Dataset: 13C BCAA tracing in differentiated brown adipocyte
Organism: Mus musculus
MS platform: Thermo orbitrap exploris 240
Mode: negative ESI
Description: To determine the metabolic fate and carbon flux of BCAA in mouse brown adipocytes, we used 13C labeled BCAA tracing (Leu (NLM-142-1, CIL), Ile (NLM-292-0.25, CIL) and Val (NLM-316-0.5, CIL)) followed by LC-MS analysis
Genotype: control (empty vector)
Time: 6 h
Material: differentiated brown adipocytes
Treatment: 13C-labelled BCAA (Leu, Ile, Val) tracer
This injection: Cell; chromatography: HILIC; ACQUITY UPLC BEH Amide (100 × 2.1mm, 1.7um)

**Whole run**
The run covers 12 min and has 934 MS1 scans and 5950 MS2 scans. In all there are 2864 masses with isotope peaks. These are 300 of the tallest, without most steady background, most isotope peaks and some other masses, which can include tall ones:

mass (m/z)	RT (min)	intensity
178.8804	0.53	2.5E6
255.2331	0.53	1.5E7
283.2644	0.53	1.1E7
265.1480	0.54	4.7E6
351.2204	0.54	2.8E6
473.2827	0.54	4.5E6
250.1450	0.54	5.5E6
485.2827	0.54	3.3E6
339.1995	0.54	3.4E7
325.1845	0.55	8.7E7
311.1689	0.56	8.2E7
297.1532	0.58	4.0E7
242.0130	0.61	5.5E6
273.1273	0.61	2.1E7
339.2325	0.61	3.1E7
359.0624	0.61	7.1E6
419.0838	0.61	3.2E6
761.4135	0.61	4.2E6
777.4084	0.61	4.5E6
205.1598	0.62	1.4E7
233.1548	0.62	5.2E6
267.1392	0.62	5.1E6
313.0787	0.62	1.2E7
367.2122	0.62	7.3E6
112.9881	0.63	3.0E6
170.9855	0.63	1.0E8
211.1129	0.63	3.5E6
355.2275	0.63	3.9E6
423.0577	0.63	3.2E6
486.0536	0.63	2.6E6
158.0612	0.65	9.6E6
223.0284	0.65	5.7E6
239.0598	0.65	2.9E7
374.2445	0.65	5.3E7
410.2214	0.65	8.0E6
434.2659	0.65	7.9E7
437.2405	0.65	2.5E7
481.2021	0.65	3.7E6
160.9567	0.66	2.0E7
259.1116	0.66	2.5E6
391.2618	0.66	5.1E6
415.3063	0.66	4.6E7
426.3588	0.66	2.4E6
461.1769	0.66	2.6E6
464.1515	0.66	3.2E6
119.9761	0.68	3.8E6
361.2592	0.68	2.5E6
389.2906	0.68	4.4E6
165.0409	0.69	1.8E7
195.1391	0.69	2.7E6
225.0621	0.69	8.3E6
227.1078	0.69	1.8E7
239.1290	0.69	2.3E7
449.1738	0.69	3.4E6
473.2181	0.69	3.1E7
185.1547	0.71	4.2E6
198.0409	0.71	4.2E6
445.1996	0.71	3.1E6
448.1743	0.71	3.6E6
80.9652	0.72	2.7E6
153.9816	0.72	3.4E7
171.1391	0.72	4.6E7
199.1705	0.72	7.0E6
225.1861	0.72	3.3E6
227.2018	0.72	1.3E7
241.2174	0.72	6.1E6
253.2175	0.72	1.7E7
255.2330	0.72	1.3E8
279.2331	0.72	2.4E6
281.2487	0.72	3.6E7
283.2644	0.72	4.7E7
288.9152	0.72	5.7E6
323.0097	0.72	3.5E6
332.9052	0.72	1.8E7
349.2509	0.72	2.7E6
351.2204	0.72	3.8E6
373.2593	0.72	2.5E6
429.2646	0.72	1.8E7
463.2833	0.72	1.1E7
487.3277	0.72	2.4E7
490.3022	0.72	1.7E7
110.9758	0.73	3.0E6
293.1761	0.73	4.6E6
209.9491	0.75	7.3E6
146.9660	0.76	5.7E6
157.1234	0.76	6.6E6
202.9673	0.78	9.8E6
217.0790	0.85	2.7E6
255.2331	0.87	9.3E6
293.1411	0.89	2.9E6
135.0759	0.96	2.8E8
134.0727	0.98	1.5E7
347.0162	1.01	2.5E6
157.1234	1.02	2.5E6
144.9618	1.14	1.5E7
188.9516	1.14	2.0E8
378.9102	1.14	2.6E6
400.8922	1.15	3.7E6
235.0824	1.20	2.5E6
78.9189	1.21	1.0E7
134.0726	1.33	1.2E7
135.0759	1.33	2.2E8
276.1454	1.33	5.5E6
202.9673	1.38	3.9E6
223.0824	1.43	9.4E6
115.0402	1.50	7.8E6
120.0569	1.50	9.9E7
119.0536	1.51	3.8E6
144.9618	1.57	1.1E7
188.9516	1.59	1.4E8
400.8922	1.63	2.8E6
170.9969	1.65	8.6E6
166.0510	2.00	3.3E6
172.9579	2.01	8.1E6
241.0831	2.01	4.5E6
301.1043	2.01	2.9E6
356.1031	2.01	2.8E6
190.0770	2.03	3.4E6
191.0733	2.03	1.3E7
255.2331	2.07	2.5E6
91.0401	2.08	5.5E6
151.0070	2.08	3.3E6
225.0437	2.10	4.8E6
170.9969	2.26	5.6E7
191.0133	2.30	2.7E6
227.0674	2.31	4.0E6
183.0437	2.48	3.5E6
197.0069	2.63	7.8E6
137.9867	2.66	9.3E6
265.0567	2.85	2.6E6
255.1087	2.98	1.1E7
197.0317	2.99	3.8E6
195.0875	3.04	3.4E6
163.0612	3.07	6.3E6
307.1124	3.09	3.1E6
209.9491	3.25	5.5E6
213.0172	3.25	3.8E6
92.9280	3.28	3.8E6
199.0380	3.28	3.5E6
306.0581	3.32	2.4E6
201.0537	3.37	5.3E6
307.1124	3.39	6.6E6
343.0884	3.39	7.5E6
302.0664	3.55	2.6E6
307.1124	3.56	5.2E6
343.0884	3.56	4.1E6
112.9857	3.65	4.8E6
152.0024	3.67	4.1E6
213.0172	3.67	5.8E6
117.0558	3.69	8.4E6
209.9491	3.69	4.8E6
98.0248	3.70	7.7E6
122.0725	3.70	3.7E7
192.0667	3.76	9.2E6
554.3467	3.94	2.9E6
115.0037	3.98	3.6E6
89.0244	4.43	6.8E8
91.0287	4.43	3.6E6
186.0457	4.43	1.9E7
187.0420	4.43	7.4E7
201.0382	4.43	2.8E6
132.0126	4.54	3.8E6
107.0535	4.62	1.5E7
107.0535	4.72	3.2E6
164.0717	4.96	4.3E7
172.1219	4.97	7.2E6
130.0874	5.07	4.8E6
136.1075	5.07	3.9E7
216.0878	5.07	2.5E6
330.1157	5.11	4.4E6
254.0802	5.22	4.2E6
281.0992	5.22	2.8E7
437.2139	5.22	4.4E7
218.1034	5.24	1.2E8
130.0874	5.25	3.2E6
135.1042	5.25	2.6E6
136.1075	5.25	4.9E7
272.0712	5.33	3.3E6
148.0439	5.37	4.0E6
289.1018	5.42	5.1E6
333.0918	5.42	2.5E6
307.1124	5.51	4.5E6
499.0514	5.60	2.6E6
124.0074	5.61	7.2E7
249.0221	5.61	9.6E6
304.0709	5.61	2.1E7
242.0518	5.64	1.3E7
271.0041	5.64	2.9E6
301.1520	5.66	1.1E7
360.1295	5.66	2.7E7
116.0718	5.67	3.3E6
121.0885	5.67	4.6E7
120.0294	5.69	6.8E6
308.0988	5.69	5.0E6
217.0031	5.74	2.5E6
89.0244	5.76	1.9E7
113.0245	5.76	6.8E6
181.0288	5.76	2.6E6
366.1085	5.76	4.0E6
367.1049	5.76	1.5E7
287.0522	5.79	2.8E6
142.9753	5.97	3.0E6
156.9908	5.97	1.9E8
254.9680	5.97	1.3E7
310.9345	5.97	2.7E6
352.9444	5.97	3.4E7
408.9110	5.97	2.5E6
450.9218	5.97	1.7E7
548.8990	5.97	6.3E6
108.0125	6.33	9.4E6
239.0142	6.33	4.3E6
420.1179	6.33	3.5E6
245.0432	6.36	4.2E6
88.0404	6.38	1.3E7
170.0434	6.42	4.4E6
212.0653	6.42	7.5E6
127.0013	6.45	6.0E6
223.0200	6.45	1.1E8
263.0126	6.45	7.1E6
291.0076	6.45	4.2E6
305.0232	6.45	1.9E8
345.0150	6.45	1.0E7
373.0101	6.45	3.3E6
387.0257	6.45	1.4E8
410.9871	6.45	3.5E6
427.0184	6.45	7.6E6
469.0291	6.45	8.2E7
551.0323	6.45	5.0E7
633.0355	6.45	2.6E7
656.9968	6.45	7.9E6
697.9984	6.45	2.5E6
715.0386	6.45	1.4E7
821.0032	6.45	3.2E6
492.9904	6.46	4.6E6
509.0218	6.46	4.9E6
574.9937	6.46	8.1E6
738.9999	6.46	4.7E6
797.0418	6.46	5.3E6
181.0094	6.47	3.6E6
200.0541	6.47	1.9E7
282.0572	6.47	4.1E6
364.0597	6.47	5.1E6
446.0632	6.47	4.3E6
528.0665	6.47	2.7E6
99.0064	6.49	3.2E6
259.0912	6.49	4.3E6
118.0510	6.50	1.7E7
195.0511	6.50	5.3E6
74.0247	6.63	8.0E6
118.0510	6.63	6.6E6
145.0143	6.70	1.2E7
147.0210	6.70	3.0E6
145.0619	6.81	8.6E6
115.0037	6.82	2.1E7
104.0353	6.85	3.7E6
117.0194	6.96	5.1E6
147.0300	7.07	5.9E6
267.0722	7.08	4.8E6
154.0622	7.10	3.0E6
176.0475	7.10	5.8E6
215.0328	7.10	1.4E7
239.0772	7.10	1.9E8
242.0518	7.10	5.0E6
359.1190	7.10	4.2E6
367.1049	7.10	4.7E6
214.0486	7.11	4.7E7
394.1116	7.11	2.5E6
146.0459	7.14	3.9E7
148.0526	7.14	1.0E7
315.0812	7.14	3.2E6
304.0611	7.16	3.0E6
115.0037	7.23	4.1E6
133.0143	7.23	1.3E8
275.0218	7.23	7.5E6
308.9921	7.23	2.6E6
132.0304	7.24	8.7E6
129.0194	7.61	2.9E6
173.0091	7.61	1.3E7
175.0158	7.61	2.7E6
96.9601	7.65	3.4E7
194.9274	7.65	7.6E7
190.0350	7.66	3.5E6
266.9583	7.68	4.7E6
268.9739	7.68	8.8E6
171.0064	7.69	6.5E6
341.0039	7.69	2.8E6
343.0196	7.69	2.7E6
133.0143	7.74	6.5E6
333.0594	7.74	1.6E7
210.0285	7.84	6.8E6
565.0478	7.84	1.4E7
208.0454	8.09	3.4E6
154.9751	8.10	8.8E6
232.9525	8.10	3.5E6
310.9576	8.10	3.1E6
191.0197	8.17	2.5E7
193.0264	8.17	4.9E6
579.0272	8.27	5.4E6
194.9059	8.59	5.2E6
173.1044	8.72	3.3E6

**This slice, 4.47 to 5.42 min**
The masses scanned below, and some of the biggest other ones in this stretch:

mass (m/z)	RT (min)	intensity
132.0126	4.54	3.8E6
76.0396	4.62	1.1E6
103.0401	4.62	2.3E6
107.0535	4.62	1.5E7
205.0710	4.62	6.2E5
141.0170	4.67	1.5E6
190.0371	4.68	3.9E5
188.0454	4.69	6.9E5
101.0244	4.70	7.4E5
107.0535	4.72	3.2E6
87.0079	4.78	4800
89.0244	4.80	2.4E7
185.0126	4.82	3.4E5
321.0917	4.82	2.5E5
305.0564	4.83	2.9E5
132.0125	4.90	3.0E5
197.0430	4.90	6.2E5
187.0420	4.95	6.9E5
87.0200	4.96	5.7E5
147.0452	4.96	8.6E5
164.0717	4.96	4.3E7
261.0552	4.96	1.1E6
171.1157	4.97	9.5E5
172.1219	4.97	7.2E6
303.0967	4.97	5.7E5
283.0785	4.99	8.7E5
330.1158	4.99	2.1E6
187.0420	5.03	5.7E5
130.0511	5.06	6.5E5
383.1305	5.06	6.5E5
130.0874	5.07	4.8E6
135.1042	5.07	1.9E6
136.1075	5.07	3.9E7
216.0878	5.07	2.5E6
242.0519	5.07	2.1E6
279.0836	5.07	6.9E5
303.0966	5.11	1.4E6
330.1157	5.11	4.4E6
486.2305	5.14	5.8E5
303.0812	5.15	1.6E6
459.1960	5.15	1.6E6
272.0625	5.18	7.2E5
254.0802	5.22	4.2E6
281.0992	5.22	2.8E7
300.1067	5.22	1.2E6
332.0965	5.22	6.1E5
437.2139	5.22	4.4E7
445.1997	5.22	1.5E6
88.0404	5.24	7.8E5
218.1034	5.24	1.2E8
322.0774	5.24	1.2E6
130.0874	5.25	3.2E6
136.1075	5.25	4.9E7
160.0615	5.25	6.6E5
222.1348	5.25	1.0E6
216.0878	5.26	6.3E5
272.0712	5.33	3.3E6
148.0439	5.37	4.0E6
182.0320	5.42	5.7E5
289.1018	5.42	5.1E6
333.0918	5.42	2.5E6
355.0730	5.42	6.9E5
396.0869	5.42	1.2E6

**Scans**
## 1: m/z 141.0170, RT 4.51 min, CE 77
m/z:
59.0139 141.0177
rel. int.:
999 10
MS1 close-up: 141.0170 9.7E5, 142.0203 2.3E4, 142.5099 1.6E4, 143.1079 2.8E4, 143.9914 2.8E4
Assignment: C4H6NaO4-; most likely C4H8O4 as [M+Na-2H]-. No structure assigned. Another ion of the same compound would help confirm this. Estimated probability 0.91.

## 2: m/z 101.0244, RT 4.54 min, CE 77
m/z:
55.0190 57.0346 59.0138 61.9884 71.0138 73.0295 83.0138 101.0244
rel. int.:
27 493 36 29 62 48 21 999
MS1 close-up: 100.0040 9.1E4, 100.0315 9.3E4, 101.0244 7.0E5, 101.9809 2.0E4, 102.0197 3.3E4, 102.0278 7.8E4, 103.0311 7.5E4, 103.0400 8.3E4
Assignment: Assigned ions: 71.0138 C3H3O2-, 57.0346 C3H5O-. Ion formula C4H5O3-; adduct and structure open. Estimated probability 1.00.

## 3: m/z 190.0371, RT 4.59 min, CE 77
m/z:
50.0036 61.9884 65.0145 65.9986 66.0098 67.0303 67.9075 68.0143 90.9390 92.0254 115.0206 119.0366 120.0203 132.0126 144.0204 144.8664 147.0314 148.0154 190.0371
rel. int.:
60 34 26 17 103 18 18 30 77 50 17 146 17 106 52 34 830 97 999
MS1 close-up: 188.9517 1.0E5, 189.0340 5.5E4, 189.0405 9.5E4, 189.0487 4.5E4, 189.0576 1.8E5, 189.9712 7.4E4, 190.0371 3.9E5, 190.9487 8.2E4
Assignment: Assigned ions: 119.0366 C5H3N4-, 92.0254 C4H2N3-, 50.0036 C3N-. C7H4N5O2-; most likely C7H5N5O2 as [M-H]-. No structure assigned. Estimated probability 0.98. Likely class: Pteridines and derivatives.
Possible structures for C7H5N5O2 [M-H]- (probability):
35% 2-amino-4-oxo-1H-pteridine-6-carbaldehyde, Nc1nc(=O)c2nc(C=O)cnc2[nH]1
9% 7-amino-8H-pyrazino[2,3-e][1,3]diazepine-5,9-dione, Nc1nc(=O)c2nccnc2c(=O)[nH]1
4% ADG, NC(=O)C1=C2C(=O)N=C(N)N=C2N=C1
4% 2-amino-7-methylpteridine-4,6-dione, CC1=NC2=NC(N)=NC(=O)C2=NC1=O
48% something else

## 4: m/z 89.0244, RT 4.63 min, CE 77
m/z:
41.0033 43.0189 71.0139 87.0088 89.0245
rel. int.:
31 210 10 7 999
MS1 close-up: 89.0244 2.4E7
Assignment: Assigned ions: 71.0139 C3H3O2-, 43.0189 C2H3O-, 41.0033 C2HO-. Ion formula C3H5O3-; adduct and structure open. Estimated probability 1.00.

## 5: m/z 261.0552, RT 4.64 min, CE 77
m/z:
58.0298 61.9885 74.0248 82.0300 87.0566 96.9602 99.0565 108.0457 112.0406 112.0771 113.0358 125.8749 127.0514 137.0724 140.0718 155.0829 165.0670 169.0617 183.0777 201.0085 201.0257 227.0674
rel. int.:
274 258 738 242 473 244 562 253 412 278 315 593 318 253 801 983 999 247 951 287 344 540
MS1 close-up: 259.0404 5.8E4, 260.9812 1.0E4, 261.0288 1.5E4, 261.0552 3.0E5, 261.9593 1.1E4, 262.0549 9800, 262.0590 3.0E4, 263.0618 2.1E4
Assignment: Peaks explained: 183.0777 C8H11N2O3-, 165.0670 C8H9N2O2-, 155.0829 C7H11N2O2-. Ion formula C9H13N2O5S-; adduct and structure open. Estimated probability 1.00. Likely class: Carboxylic acids and derivatives.

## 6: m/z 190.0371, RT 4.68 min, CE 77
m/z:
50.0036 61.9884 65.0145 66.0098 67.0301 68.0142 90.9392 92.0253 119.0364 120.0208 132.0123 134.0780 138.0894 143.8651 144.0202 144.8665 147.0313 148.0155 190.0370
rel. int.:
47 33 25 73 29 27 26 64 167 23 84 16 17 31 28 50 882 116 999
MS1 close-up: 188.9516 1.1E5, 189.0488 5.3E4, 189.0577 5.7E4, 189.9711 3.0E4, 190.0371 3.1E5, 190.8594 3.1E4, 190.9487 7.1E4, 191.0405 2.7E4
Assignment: Fragment formulas: 119.0364 C5H3N4-, 92.0253 C4H2N3-, 50.0036 C3N-. C7H4N5O2-; most likely C7H5N5O2 as [M-H]-. No structure assigned. Estimated probability 0.98.
Possible structures for C7H5N5O2 [M-H]- (probability):
35% 2-amino-4-oxo-1H-pteridine-6-carbaldehyde, Nc1nc(=O)c2nc(C=O)cnc2[nH]1
9% 7-amino-8H-pyrazino[2,3-e][1,3]diazepine-5,9-dione, Nc1nc(=O)c2nccnc2c(=O)[nH]1
4% ADG, NC(=O)C1=C2C(=O)N=C(N)N=C2N=C1
4% 2-amino-7-methylpteridine-4,6-dione, CC1=NC2=NC(N)=NC(=O)C2=NC1=O
48% something else

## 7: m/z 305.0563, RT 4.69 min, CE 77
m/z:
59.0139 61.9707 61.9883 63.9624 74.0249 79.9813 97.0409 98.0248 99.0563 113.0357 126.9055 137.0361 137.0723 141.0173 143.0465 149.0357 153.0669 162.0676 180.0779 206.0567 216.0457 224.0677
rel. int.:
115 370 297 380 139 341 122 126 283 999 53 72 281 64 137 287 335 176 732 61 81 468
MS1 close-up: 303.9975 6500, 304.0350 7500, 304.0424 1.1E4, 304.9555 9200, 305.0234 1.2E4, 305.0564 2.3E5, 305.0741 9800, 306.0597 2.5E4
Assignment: Peaks explained: 224.0677 C9H10N3O4-, 180.0779 C8H10N3O2-, 153.0669 C7H9N2O2-, 149.0357 C7H5N2O2-, 113.0357 C4H5N2O2-, 99.0563 C4H7N2O-. Tentative composition C9H13N4O6S-. Estimated probability 0.81.

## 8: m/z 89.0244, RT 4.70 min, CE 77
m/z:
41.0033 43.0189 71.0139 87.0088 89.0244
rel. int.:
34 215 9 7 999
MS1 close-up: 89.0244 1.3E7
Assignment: Fragment formulas: 43.0189 C2H3O-, 41.0033 C2HO-. Ion formula C3H5O3-; adduct and structure open. Estimated probability 1.00.

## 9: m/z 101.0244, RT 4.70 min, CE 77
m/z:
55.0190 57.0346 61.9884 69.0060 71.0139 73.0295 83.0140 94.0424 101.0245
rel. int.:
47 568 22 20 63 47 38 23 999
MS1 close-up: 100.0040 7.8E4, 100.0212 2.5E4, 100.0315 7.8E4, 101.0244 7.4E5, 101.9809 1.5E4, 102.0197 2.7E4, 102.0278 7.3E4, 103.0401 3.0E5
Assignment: Peaks explained: 83.0140 C4H3O2-, 73.0295 C3H5O2-, 71.0139 C3H3O2-, 57.0346 C3H5O-, 55.0190 C3H3O-. Ion formula C4H5O3-; adduct and structure open. Estimated probability 1.00.

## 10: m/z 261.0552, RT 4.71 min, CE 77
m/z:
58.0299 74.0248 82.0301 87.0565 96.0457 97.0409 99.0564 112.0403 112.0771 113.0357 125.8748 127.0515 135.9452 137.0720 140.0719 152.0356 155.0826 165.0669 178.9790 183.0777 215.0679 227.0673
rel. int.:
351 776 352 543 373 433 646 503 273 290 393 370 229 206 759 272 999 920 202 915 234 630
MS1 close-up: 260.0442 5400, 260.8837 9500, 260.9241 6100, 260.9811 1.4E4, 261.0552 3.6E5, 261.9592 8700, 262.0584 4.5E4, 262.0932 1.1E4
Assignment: Assigned product ions: 183.0777 C8H11N2O3-, 165.0669 C8H9N2O2-, 155.0826 C7H11N2O2-. C9H13N2O5S-; most likely C9H14N2O5S as [M-H]-. No structure assigned. Estimated probability 0.98. Likely class: Carboxylic acids and derivatives.
Possible structures for C9H14N2O5S [M-H]- (probability):
18% O=CCCC(=O)NC(CS)C(=O)NCC(=O)O (in silico)
82% something else

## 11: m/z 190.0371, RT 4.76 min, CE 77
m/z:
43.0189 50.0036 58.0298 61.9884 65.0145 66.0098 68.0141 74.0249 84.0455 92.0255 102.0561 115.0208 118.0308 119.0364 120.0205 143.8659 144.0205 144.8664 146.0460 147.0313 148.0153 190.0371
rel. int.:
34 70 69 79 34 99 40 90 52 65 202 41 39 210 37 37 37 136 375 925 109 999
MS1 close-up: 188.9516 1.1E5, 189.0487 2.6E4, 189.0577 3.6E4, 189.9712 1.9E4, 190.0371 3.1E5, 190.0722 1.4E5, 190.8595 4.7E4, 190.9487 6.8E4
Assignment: C7H4N5O2-; most likely C7H5N5O2 as [M-H]-. No structure assigned. Estimated probability 0.98.
Possible structures for C7H5N5O2 [M-H]- (probability):
18% 7-amino-8H-pyrazino[2,3-e][1,3]diazepine-5,9-dione, Nc1nc(=O)c2nccnc2c(=O)[nH]1
17% 2-amino-4-oxo-1H-pteridine-6-carbaldehyde, Nc1nc(=O)c2nc(C=O)cnc2[nH]1
6% ADG, NC(=O)C1=C2C(=O)N=C(N)N=C2N=C1
5% 2-amino-7-methylpteridine-4,6-dione, CC1=NC2=NC(N)=NC(=O)C2=NC1=O
4% 3,4-dihydro-1H-imidazo[1,2-a]purine-2,9-dione, O=c1[nH]c2[nH]c3nccn3c(=O)c2[nH]1
50% something else

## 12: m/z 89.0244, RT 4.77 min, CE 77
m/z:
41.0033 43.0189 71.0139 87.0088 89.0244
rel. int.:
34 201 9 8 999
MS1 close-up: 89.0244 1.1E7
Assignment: Assigned product ions: 71.0139 C3H3O2-, 43.0189 C2H3O-, 41.0033 C2HO-. Ion formula C3H5O3-; adduct and structure open. May be an in-source fragment. Estimated probability 1.00.

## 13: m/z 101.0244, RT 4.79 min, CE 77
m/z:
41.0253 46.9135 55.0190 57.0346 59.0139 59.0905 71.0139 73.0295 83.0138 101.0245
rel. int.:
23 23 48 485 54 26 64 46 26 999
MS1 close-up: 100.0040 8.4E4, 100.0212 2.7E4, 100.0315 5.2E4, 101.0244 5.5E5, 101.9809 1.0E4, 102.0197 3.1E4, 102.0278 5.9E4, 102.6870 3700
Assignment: Fragment formulas: 71.0139 C3H3O2-, 59.0139 C2H3O2-, 57.0346 C3H5O-, 55.0190 C3H3O-. Ion formula C4H5O3-; adduct and structure open. May be an in-source fragment. Estimated probability 1.00.

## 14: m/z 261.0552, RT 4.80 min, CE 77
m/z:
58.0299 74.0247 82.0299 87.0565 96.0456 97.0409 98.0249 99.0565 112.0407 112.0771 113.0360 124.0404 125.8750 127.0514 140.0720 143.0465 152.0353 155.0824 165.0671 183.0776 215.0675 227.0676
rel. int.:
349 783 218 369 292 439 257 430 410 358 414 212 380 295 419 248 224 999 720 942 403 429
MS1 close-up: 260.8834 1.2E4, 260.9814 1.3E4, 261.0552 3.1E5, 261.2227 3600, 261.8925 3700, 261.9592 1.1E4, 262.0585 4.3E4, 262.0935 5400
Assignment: Peaks explained: 183.0776 C8H11N2O3-, 165.0671 C8H9N2O2-, 155.0824 C7H11N2O2-, 74.0247 C2H4NO2-. C9H13N2O5S-; most likely C9H14N2O5S as [M-H]-. No structure assigned. Estimated probability 0.98. Likely class: Carboxylic acids and derivatives.
Possible structures for C9H14N2O5S [M-H]- (probability):
18% O=CCCC(=O)NC(CS)C(=O)NCC(=O)O (in silico)
82% something else

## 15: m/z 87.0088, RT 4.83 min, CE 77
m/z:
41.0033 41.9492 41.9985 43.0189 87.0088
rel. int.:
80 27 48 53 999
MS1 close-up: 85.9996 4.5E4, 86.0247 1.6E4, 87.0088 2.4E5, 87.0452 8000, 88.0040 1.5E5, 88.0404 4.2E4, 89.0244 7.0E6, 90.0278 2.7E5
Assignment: Assigned ions: 43.0189 C2H3O-, 41.0033 C2HO-. Ion formula C3H3O3-; adduct and structure open. Estimated probability 1.00.

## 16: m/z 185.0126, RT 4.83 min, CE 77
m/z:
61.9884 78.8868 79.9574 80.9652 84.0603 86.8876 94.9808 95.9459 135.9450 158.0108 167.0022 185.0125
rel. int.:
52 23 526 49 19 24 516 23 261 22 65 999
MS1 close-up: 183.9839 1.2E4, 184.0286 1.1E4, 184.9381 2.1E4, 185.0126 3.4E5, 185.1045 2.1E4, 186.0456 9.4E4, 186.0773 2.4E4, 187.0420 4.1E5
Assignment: Peaks explained: 167.0022 C4H7O5S-, 94.9808 CH3O3S-, 80.9652 HO3S-. C4H9O6S-; most likely C4H10O6S as [M-H]-. No structure assigned. Estimated probability 0.99.
Possible structures for C4H10O6S [M-H]- (probability):
16% O=S(=O)(O)CC(O)C(O)CO (in silico)
6% 2,3-dihydroxypropoxymethanesulfonic acid, O=S(=O)(O)COCC(O)CO
4% O=S(=O)(O)C(CO)C(O)CO (in silico)
74% something else

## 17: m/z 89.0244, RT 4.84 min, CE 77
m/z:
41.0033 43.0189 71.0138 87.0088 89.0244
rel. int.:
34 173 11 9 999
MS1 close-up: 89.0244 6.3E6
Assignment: Assigned ions: 43.0189 C2H3O-, 41.0033 C2HO-. Ion formula C3H5O3-; adduct and structure open. May be an in-source fragment. Estimated probability 1.00.

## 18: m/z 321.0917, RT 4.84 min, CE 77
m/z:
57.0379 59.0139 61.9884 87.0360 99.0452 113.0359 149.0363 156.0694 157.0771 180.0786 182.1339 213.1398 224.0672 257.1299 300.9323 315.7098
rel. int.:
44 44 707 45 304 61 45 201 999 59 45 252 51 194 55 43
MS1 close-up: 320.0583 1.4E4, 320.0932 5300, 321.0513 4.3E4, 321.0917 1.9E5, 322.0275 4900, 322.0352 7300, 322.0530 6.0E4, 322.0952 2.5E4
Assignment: Assigned ions: 213.1398 C14H17N2-, 157.0771 C10H9N2-, 99.0452 C5H7O2-. Tentative composition C15H17N2O4S-. Estimated probability 0.51.

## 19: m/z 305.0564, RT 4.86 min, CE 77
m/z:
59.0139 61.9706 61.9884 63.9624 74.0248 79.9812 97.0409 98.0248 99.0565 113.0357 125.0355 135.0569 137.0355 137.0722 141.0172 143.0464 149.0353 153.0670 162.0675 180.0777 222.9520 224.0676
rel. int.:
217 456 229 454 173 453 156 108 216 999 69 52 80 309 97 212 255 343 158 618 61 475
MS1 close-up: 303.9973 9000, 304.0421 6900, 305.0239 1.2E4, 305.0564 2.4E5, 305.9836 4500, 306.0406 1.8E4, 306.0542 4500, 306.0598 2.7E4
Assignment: Fragment formulas: 224.0676 C9H10N3O4-, 180.0777 C8H10N3O2-, 113.0357 C4H5N2O2-. Tentative composition C9H13N4O6S-. Estimated probability 0.81.

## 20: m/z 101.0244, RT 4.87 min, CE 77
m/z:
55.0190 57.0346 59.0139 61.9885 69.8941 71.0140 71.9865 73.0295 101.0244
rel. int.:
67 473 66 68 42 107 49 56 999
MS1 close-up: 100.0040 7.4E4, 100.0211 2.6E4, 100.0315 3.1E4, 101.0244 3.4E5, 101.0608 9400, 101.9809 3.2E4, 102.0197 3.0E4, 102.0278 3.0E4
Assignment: Assigned ions: 73.0295 C3H5O2-, 71.0140 C3H3O2-, 59.0139 C2H3O2-, 57.0346 C3H5O-, 55.0190 C3H3O-. Ion formula C4H5O3-; adduct and structure open. Estimated probability 1.00.

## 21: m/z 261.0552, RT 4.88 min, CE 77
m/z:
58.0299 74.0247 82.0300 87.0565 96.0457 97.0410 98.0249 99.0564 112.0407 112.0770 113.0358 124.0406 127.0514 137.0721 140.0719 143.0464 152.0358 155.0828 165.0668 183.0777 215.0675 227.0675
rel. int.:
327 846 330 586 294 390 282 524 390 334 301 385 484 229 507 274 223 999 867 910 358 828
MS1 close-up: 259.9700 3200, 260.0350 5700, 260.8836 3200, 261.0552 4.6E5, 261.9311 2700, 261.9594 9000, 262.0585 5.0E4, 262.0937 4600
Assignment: C9H13N2O5S-; most likely C9H14N2O5S as [M-H]-. No structure assigned. Estimated probability 0.99.
Possible structures for C9H14N2O5S [M-H]- (probability):
18% O=CCCC(=O)NC(CS)C(=O)NCC(=O)O (in silico)
82% something else

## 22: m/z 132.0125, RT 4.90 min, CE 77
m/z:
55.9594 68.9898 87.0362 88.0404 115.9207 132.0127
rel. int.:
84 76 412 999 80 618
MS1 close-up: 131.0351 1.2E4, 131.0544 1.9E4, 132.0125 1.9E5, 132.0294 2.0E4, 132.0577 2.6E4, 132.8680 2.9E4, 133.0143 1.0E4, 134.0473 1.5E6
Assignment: Ion formula C4H6NO2S-; adduct and structure open. Estimated probability 0.94.

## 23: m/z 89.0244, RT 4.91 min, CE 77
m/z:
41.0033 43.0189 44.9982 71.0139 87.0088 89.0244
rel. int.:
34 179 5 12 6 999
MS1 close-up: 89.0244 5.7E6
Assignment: Ion formula C3H5O3-; adduct and structure open. May be an in-source fragment. Estimated probability 1.00.

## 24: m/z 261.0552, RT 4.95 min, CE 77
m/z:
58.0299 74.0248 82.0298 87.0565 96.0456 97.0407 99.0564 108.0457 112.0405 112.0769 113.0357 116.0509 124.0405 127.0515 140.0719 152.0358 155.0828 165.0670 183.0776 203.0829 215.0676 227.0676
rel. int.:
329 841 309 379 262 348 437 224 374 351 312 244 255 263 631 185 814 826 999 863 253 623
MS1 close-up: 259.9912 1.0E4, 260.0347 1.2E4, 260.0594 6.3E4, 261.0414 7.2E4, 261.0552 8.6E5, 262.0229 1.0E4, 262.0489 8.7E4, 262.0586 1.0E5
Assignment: Assigned product ions: 227.0676 C9H11N2O5-, 183.0776 C8H11N2O3-, 165.0670 C8H9N2O2-, 155.0828 C7H11N2O2-, 140.0719 C7H10NO2-, 74.0248 C2H4NO2-. C9H13N2O5S-; most likely C9H14N2O5S as [M-H]-. No structure assigned. Estimated probability 0.97. Likely class: Carboxylic acids and derivatives.
Possible structures for C9H14N2O5S [M-H]- (probability):
18% O=CCCC(=O)NC(CS)C(=O)NCC(=O)O (in silico)
82% something else

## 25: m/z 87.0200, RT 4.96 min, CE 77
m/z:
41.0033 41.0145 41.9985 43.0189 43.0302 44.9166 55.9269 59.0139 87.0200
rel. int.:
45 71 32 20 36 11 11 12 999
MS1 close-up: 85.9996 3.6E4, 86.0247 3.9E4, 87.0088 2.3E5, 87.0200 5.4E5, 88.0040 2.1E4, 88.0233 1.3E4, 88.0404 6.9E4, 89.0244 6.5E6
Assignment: Ion formula C2H3N2O2-; adduct and structure open. Estimated probability 0.99.

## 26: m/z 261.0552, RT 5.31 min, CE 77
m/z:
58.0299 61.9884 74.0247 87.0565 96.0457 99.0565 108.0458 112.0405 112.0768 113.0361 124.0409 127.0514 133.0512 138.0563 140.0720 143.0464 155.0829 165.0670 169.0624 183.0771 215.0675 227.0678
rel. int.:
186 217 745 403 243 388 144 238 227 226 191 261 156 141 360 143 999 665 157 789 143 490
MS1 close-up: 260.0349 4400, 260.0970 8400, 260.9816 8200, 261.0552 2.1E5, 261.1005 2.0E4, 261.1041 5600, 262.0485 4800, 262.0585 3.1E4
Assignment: Assigned product ions: 183.0771 C8H11N2O3-, 155.0829 C7H11N2O2-, 74.0247 C2H4NO2-. Ion formula C9H13N2O5S-; adduct and structure open. Estimated probability 1.00. Likely class: Carboxylic acids and derivatives.

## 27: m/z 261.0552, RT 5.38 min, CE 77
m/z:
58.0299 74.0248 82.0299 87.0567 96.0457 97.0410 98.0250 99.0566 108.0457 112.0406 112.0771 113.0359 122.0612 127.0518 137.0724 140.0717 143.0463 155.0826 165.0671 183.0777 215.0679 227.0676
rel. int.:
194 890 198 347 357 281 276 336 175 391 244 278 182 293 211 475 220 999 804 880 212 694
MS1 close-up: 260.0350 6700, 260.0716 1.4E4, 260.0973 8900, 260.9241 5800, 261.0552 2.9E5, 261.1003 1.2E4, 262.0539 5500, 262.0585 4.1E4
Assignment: Assigned ions: 183.0777 C8H11N2O3-, 155.0826 C7H11N2O2-, 74.0248 C2H4NO2-. Ion formula C9H13N2O5S-; adduct and structure open. Estimated probability 1.00.

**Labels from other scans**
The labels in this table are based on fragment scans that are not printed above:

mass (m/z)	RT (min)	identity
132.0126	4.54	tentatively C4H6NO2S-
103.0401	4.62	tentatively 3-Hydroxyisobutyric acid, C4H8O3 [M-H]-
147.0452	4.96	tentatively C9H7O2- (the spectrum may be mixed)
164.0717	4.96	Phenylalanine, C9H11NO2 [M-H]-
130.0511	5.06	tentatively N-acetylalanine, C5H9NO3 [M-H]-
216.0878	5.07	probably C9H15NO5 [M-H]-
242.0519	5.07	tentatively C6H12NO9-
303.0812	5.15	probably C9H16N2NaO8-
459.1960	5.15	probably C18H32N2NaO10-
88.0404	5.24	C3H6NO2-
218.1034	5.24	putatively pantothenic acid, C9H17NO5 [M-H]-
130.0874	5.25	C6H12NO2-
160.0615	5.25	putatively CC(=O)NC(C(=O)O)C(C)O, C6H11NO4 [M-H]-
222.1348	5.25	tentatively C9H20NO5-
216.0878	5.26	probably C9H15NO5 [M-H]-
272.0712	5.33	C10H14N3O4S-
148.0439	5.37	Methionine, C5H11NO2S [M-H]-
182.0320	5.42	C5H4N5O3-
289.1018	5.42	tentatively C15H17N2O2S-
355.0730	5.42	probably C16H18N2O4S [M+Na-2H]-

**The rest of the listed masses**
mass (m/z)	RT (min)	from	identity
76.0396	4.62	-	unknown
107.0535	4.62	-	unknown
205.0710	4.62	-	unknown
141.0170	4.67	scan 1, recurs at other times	probably C4H8O4 [M+Na-2H]- (perhaps background, or a peak's tail)
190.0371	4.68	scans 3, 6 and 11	probably C7H5N5O2 [M-H]-
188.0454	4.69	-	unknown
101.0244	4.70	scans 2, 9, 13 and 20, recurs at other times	C4H5O3- (perhaps background, or a peak's tail)
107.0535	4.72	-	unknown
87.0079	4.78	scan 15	C3H3O3-
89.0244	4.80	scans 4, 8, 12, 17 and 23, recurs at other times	C3H5O3- (perhaps background, or a peak's tail)
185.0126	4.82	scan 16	probably C4H10O6S [M-H]-
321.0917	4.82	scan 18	tentatively C15H17N2O4S-
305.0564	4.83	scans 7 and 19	tentatively C9H13N4O6S-
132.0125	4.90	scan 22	C4H6NO2S-
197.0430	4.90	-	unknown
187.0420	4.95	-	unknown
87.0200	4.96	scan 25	C2H3N2O2-
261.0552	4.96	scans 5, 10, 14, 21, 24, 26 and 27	probably C9H14N2O5S [M-H]-
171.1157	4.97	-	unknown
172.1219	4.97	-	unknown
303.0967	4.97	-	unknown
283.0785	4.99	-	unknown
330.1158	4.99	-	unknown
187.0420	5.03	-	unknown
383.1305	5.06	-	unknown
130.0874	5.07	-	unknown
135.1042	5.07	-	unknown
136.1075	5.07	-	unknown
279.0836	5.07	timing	probably [M+NO3]- of the molecule that gives 216.0878 (C9H15NO5)
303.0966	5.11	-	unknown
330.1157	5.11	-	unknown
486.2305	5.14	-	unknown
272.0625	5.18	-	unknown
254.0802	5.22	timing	probably [M+Cl]- of the molecule that gives 218.1034 (putatively pantothenic acid)
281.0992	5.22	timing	probably [M+NO3]- of the molecule that gives 218.1034 (putatively pantothenic acid)
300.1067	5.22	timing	probably [M-H+CH3COONa]- of the molecule that gives 218.1034 (putatively pantothenic acid)
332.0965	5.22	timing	probably [M+CF3COO]- of the molecule that gives 218.1034 (putatively pantothenic acid)
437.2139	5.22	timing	probably [2M-H]- of the molecule that gives 218.1034 (putatively pantothenic acid)
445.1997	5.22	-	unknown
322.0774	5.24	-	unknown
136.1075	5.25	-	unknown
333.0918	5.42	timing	probably [M-H]- of the molecule that gives 355.0730 (C16H18N2O4S)
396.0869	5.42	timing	probably [M+NO3]- of the molecule that gives 355.0730 (C16H18N2O4S)

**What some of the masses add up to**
- At 5.07 min, 2 masses probably come from one molecule, C9H15NO5: 216.0878 [M-H]- and 279.0836 [M+NO3]-.
- At 5.24 min, 6 masses probably come from one molecule, putatively pantothenic acid (C9H17NO5): 218.1034 [M-H]-, 254.0802 [M+Cl]-, 281.0992 [M+NO3]-, 300.1067 [M-H+CH3COONa]-, 332.0965 [M+CF3COO]- and 437.2139 [2M-H]-.
- At 5.42 min, 3 masses probably come from one molecule, C16H18N2O4S: 355.0730 [M+Na-2H]-, 333.0918 [M-H]- and 396.0869 [M+NO3]-.